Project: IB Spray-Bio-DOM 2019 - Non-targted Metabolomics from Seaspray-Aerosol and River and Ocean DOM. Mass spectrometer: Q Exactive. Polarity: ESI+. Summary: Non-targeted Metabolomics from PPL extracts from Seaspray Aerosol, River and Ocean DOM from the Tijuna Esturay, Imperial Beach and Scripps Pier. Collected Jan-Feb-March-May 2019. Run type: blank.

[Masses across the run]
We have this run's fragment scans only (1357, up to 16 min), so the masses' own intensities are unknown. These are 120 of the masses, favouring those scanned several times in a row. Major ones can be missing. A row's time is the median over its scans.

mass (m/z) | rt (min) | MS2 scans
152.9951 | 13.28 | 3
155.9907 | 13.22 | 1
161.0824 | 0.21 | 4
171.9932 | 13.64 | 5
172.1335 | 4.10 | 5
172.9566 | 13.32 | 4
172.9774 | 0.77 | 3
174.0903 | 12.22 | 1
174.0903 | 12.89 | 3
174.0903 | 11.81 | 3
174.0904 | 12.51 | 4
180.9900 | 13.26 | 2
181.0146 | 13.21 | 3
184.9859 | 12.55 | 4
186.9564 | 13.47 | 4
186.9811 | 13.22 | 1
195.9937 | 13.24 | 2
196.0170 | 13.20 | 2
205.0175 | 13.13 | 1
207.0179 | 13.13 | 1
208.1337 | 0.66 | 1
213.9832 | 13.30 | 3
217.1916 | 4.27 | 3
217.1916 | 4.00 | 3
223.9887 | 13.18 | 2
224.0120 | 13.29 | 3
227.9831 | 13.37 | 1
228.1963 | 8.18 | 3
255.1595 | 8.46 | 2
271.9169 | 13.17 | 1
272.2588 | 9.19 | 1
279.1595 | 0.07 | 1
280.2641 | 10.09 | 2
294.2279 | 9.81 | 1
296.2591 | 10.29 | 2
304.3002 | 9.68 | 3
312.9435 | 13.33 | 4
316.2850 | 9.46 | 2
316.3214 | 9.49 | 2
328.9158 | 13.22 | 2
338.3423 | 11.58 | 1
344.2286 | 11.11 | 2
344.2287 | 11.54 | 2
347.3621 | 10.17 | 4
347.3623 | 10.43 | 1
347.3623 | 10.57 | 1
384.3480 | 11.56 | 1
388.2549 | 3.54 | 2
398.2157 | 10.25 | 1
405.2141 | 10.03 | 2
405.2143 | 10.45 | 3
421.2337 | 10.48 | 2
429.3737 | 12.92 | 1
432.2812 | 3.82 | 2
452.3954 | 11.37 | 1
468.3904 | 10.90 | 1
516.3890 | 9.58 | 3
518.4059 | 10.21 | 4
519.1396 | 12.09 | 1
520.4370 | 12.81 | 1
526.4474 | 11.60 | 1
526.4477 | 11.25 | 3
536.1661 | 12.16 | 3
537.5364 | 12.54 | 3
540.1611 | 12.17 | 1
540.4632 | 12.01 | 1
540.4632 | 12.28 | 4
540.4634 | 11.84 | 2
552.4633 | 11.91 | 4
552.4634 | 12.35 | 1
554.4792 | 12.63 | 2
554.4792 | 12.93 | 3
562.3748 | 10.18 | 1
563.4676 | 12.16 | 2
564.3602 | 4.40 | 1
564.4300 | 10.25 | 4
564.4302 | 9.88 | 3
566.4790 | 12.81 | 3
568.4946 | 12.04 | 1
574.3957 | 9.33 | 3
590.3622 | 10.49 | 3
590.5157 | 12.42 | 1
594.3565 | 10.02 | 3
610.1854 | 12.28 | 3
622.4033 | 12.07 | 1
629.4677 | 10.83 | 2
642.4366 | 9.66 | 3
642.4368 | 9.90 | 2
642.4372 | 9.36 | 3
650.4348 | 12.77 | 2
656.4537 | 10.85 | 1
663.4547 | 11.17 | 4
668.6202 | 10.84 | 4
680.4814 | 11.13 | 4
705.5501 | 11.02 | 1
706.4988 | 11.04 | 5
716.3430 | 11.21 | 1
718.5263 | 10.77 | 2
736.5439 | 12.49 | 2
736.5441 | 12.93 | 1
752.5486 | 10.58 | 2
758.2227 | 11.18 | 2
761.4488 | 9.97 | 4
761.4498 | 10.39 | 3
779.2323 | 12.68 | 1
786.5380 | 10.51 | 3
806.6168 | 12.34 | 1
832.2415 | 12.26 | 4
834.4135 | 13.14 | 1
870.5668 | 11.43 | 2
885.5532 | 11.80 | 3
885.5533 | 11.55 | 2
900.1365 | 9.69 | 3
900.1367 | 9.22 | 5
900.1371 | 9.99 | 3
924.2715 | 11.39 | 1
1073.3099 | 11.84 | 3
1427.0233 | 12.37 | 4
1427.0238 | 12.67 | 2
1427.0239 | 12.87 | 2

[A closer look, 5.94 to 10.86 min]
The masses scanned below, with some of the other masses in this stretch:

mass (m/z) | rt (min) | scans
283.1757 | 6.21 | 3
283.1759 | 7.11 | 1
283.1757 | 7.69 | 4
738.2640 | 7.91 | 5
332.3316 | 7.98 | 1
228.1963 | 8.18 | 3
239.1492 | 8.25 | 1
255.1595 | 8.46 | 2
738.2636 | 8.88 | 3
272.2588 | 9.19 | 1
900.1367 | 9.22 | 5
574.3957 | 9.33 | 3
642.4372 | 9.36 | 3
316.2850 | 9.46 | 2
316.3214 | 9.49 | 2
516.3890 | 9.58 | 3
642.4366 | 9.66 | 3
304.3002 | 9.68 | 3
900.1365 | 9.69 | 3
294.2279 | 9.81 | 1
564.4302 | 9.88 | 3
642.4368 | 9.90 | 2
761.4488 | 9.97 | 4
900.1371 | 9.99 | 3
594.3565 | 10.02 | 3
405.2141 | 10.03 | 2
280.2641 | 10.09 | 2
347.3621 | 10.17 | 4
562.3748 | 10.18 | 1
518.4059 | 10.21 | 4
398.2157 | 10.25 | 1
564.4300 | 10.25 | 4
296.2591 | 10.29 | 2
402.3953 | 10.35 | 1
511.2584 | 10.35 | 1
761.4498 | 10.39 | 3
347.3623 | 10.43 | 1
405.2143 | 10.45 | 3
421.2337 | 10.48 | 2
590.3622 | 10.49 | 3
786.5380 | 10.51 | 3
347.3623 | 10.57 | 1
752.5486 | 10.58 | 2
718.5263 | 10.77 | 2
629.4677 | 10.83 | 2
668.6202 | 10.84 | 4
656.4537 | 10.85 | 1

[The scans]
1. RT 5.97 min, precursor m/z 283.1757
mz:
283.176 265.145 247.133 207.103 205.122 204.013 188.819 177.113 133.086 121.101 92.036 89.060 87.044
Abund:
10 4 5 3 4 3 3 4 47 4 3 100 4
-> [M+H]+ of C12H26O7; best candidate, uncertain: Hexaethylene glycol, OCCOCCOCCOCCOCCOCCO. Confidence 0.70. Likely class: Organooxygen compounds.
Chance of each structure for C12H26O7 [M+H]+: Hexaethylene glycol, OCCOCCOCCOCCOCCOCCO 70%; none of these 30%
Peaks: 89.060: C4H9O2+; 133.086: C6H13O3+; 177.113: C8H17O4+; 283.176: precursor

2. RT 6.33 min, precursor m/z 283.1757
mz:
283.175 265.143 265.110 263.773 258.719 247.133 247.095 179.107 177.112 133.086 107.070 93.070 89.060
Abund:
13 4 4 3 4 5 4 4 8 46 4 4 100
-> [M+H]+ of C12H26O7; best candidate, uncertain: Hexaethylene glycol, OCCOCCOCCOCCOCCOCCO. Confidence 0.69. Likely class: Organooxygen compounds.
Chance of each structure for C12H26O7 [M+H]+: Hexaethylene glycol, OCCOCCOCCOCCOCCOCCO 69%; none of these 31%
Peaks: 89.060: C4H9O2+; 93.070: C7H9+; 107.070: C4H11O3+; 133.086: C6H13O3+; 177.112: C8H17O4+; 283.175: precursor

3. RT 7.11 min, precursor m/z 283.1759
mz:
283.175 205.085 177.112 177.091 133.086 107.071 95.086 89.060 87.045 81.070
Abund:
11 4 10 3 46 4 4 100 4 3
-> Likely Hexaethylene glycol, OCCOCCOCCOCCOCCOCCO (C12H26O7, [M+H]+). Confidence 0.70. Likely class: Organooxygen compounds.
Chance of each structure for C12H26O7 [M+H]+: Hexaethylene glycol, OCCOCCOCCOCCOCCOCCO 70%; none of these 30%
Peaks: 87.045: C4H7O2+; 89.060: C4H9O2+ from *CCOCCO; 95.086: C7H11+; 133.086: C6H13O3+ from *CCOCCOCCO; 177.112: C8H17O4+ from *CCOCCOCCOCCO; 283.175: precursor

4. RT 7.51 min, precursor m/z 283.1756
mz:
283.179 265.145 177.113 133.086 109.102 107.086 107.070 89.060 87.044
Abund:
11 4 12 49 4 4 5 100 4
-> [M+H]+ of C12H26O7; best candidate, uncertain: Hexaethylene glycol, OCCOCCOCCOCCOCCOCCO. Confidence 0.70. Likely class: Organooxygen compounds.
Chance of each structure for C12H26O7 [M+H]+: Hexaethylene glycol, OCCOCCOCCOCCOCCOCCO 70%; none of these 30%
Peaks: 87.044: C4H7O2+; 89.060: C4H9O2+; 107.070: C4H11O3+; 133.086: C6H13O3+; 177.113: C8H17O4+; 283.179: precursor

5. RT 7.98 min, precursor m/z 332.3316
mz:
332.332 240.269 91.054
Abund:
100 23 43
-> Benzyl-dimethyl-tetradecylammonium, CCCCCCCCCCCCCC[N+](C)(C)Cc1ccccc1 or a close isomer (C23H42N, [M]+). Confidence 0.97. Likely class: Benzene and substituted derivatives.
Peaks: 91.054: C7H7+; 240.269: C16H34N+ (C7H8 lost); 332.332: precursor

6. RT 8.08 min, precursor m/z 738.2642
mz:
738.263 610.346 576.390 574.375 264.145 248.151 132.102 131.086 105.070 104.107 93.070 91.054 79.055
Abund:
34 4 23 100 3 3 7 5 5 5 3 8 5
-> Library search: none. No confident formula. Low-mass fragments fit 132.102 C6H14NO2+, 131.086 C10H11+, 105.070 C8H9+, 91.054 C7H7+, 79.055 C6H7+.

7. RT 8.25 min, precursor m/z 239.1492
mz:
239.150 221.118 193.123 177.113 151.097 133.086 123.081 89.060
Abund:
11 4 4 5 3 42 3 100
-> Likely pentaethylene glycol, OCCOCCOCCOCCOCCO or a close isomer (C10H22O6, [M+H]+). Confidence 0.79. Likely class: Organooxygen compounds.
Chance of each structure for C10H22O6 [M+H]+: pentaethylene glycol, OCCOCCOCCOCCOCCO 43%; none of these 57%
Peaks: 89.060: C4H9O2+; 133.086: C6H13O3+; 177.113: C8H17O4+ (C2H6O2 lost); 239.150: precursor

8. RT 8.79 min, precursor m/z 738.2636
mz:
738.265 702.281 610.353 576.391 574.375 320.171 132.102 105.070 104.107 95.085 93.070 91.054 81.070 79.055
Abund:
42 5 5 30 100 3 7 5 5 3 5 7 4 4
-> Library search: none. No confident formula. Low-mass fragments fit 132.102 C6H14NO2+, 105.070 C8H9+, 104.107 C5H14NO+, 93.070 C7H9+, 91.054 C7H7+.

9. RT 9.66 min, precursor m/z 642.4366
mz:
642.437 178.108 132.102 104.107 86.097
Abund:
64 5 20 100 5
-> Best ion formula, uncertain: C38H60NO7+. Confidence 0.70.
Chance of each structure for C38H59NO7 [M+H]+: CCC=CCC=CCC=CCC=CCC=CCC=CCC=CCC=CCCC(=O)OCC(O)COC(OCC[N+](C)(C)C)C(=O)[O-] (in silico) 14%; none of these 86%
Peaks: 86.097: C5H12N+; 104.107: C5H14NO+; 132.102: C6H14NO2+; 178.108: C7H16NO4+; 642.437: precursor

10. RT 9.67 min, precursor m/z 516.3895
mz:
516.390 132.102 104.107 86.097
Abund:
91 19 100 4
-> Tentatively LDGCC 18:1, CCCCCCCCC=CCCCCCCCC(=O)OCC(O)COC(OCC[N+](C)(C)C)C(=O)[O-] or a related isomer (C28H53NO7, [M+H]+). Confidence 0.63.
Peaks: 104.107: C5H14NO+; 132.102: C6H14NO2+; 516.390: precursor

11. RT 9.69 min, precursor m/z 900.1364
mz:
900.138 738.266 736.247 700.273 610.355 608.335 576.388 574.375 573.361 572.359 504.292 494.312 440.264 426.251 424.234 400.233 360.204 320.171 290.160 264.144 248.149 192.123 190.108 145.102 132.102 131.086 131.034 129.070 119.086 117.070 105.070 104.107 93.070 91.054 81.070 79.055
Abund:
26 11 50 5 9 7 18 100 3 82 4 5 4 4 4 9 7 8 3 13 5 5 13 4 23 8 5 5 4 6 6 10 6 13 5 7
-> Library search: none. No confident formula. Low-mass fragments fit 132.102 C6H14NO2+, 131.086 C10H11+, 117.070 C9H9+, 105.070 C8H9+, 104.107 C5H14NO+, 93.070 C7H9+, 91.054 C7H7+, 81.070 C6H9+, 79.055 C6H7+.

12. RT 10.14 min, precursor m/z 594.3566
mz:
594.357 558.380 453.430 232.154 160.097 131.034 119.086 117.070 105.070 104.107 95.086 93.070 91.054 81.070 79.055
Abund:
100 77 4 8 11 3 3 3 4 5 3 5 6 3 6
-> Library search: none. No confident formula. Precursor loses HCl to 558.380. Low-mass fragments fit 160.097 C7H14NO3+, 104.107 C5H14NO+, 93.070 C7H9+, 91.054 C7H7+, 79.055 C6H7+.

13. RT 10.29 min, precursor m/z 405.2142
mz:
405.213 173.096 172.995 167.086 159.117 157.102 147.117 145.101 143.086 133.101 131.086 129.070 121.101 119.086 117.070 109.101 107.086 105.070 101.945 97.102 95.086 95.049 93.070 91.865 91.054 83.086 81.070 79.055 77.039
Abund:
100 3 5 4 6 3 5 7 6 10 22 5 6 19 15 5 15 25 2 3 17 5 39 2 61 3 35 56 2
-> Best ion formula, uncertain: C20H29N4O5+. This spectrum alone may not be enough to confirm it. Confidence 0.65.
Peaks: 79.055: C6H7+; 81.070: C6H9+; 83.086: C6H11+; 91.054: C7H7+; 93.070: C7H9+; 95.049: C6H7O+; 95.086: C7H11+; 97.102: C7H13+; 105.070: C8H9+; 107.086: C8H11+; 109.101: C8H13+; 117.070: C9H9+; 119.086: C9H11+; 121.101: C9H13+; 129.070: C10H9+; 131.086: C10H11+; 133.101: C10H13+; 143.086: C11H11+; 145.101: C11H13+; 147.117: C11H15+; 157.102: C12H13+; 159.117: C12H15+; 167.086: C13H11+; 173.096: C12H13O+; 405.213: precursor

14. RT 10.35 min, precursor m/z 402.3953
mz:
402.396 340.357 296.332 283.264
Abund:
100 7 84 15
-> Best ion formula, uncertain: C24H52NO3+. Confidence 0.78.
Peaks: 296.332: C20H42N+; 402.396: precursor

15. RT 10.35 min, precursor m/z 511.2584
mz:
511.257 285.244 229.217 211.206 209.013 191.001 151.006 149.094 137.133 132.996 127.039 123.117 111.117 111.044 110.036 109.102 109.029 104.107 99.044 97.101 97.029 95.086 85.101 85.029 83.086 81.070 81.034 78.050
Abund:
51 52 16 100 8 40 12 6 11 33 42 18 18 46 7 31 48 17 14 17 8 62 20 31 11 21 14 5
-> Likely the lipid SQMG 14:0 (C23H44O11S, [M+H-H2O]+). Confidence 0.75.
Peaks: 81.034: C5H5O+; 81.070: C6H9+; 83.086: C6H11+; 85.029: C4H5O2+; 85.101: C6H13+; 95.086: C7H11+; 97.029: C5H5O2+; 97.101: C7H13+; 99.044: C5H7O2+; 109.029: C6H5O2+; 109.102: C8H13+; 111.044: C6H7O2+; 111.117: C8H15+; 123.117: C9H15+; 127.039: C6H7O3+; 132.996: C4H5O3S+; 137.133: C10H17+; 151.006: C4H7O4S+; 191.001: C6H7O5S+; 211.206: C14H27O+; 229.217: C14H29O2+; 285.244: C17H33O3+; 511.257: precursor

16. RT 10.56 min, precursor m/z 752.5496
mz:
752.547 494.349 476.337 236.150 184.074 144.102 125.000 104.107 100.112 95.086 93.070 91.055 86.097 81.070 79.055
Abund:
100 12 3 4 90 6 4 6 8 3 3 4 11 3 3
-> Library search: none. Formula candidates: C46H74NO7+, score 0.15. Low-mass fragments fit 144.102 C7H14NO2+, 104.107 C5H14NO+, 100.112 C6H14N+, 86.097 C5H12N+.

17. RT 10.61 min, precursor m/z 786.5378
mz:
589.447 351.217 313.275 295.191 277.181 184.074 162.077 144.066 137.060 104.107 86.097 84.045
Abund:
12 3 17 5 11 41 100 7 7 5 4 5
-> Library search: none. No confident formula. Low-mass fragments fit 162.077 C6H12NO4+, 144.066 C6H10NO3+, 137.060 C8H9O2+.

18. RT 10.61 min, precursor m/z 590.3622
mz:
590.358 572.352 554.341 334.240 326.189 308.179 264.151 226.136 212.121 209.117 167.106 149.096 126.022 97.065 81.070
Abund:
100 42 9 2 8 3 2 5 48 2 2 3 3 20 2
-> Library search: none. No confident formula. Precursor loses H2O to 572.352, 2 H2O to 554.341. Low-mass fragments fit 149.096 C10H13O+, 97.065 C6H9O+.

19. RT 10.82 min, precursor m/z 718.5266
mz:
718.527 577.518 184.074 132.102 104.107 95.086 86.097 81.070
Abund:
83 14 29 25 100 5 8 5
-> Best ion formula, uncertain: C42H72NO8+.
Peaks: 81.070: C6H9+; 86.097: C5H12N+; 95.086: C7H11+; 104.107: C5H14NO+; 132.102: C6H14NO2+; 718.527: precursor

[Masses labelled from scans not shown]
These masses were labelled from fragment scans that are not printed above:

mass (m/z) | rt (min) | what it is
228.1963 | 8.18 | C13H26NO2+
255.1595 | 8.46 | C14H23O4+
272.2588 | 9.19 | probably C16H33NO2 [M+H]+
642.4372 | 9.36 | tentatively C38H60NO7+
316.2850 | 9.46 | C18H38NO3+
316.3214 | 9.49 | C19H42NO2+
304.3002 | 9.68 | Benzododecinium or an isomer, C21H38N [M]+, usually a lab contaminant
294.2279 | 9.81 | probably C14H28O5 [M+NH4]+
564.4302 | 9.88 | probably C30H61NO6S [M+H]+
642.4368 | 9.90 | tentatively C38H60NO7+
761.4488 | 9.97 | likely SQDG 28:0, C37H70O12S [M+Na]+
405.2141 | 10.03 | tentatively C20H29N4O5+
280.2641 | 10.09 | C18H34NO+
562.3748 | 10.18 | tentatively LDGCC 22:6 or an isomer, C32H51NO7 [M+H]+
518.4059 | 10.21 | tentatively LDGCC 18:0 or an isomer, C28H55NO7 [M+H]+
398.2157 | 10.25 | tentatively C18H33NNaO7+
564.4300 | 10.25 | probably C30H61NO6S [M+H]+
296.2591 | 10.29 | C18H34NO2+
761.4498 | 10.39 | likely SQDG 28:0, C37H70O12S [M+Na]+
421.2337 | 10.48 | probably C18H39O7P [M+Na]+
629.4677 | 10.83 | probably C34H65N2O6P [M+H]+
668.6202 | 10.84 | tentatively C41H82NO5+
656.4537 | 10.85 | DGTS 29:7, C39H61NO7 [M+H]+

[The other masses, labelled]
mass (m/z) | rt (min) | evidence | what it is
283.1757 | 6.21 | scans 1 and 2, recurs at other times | tentatively Hexaethylene glycol, C12H26O7 [M+H]+, usually a lab contaminant (perhaps background, or a peak's tail)
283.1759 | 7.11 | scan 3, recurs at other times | likely Hexaethylene glycol, C12H26O7 [M+H]+, usually a lab contaminant (perhaps background, or a peak's tail)
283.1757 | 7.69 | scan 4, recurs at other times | tentatively Hexaethylene glycol, C12H26O7 [M+H]+, usually a lab contaminant (perhaps background, or a peak's tail)
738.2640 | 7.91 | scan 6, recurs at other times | not assigned (perhaps background, or a peak's tail)
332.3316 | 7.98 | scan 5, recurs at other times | Benzyl-dimethyl-tetradecylammonium or an isomer, C23H42N [M]+, usually a lab contaminant (perhaps background, or a peak's tail)
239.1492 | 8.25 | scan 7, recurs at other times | likely pentaethylene glycol or an isomer, C10H22O6 [M+H]+, usually a lab contaminant (perhaps background, or a peak's tail)
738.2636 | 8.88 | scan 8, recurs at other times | not assigned (perhaps background, or a peak's tail)
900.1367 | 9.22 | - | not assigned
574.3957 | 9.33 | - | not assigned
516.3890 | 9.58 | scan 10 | tentatively LDGCC 18:1 or an isomer, C28H53NO7 [M+H]+
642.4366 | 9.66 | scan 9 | tentatively C38H60NO7+
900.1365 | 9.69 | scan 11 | not assigned
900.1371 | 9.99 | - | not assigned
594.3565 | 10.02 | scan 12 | not assigned
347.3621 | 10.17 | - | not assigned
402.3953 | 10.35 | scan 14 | tentatively C24H52NO3+
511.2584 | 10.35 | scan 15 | likely SQMG 14:0, C23H44O11S [M+H-H2O]+
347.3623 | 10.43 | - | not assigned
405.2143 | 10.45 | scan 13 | tentatively C20H29N4O5+
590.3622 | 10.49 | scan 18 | not assigned
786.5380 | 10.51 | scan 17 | not assigned
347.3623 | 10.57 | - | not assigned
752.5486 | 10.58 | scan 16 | not assigned
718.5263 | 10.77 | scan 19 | tentatively C42H72NO8+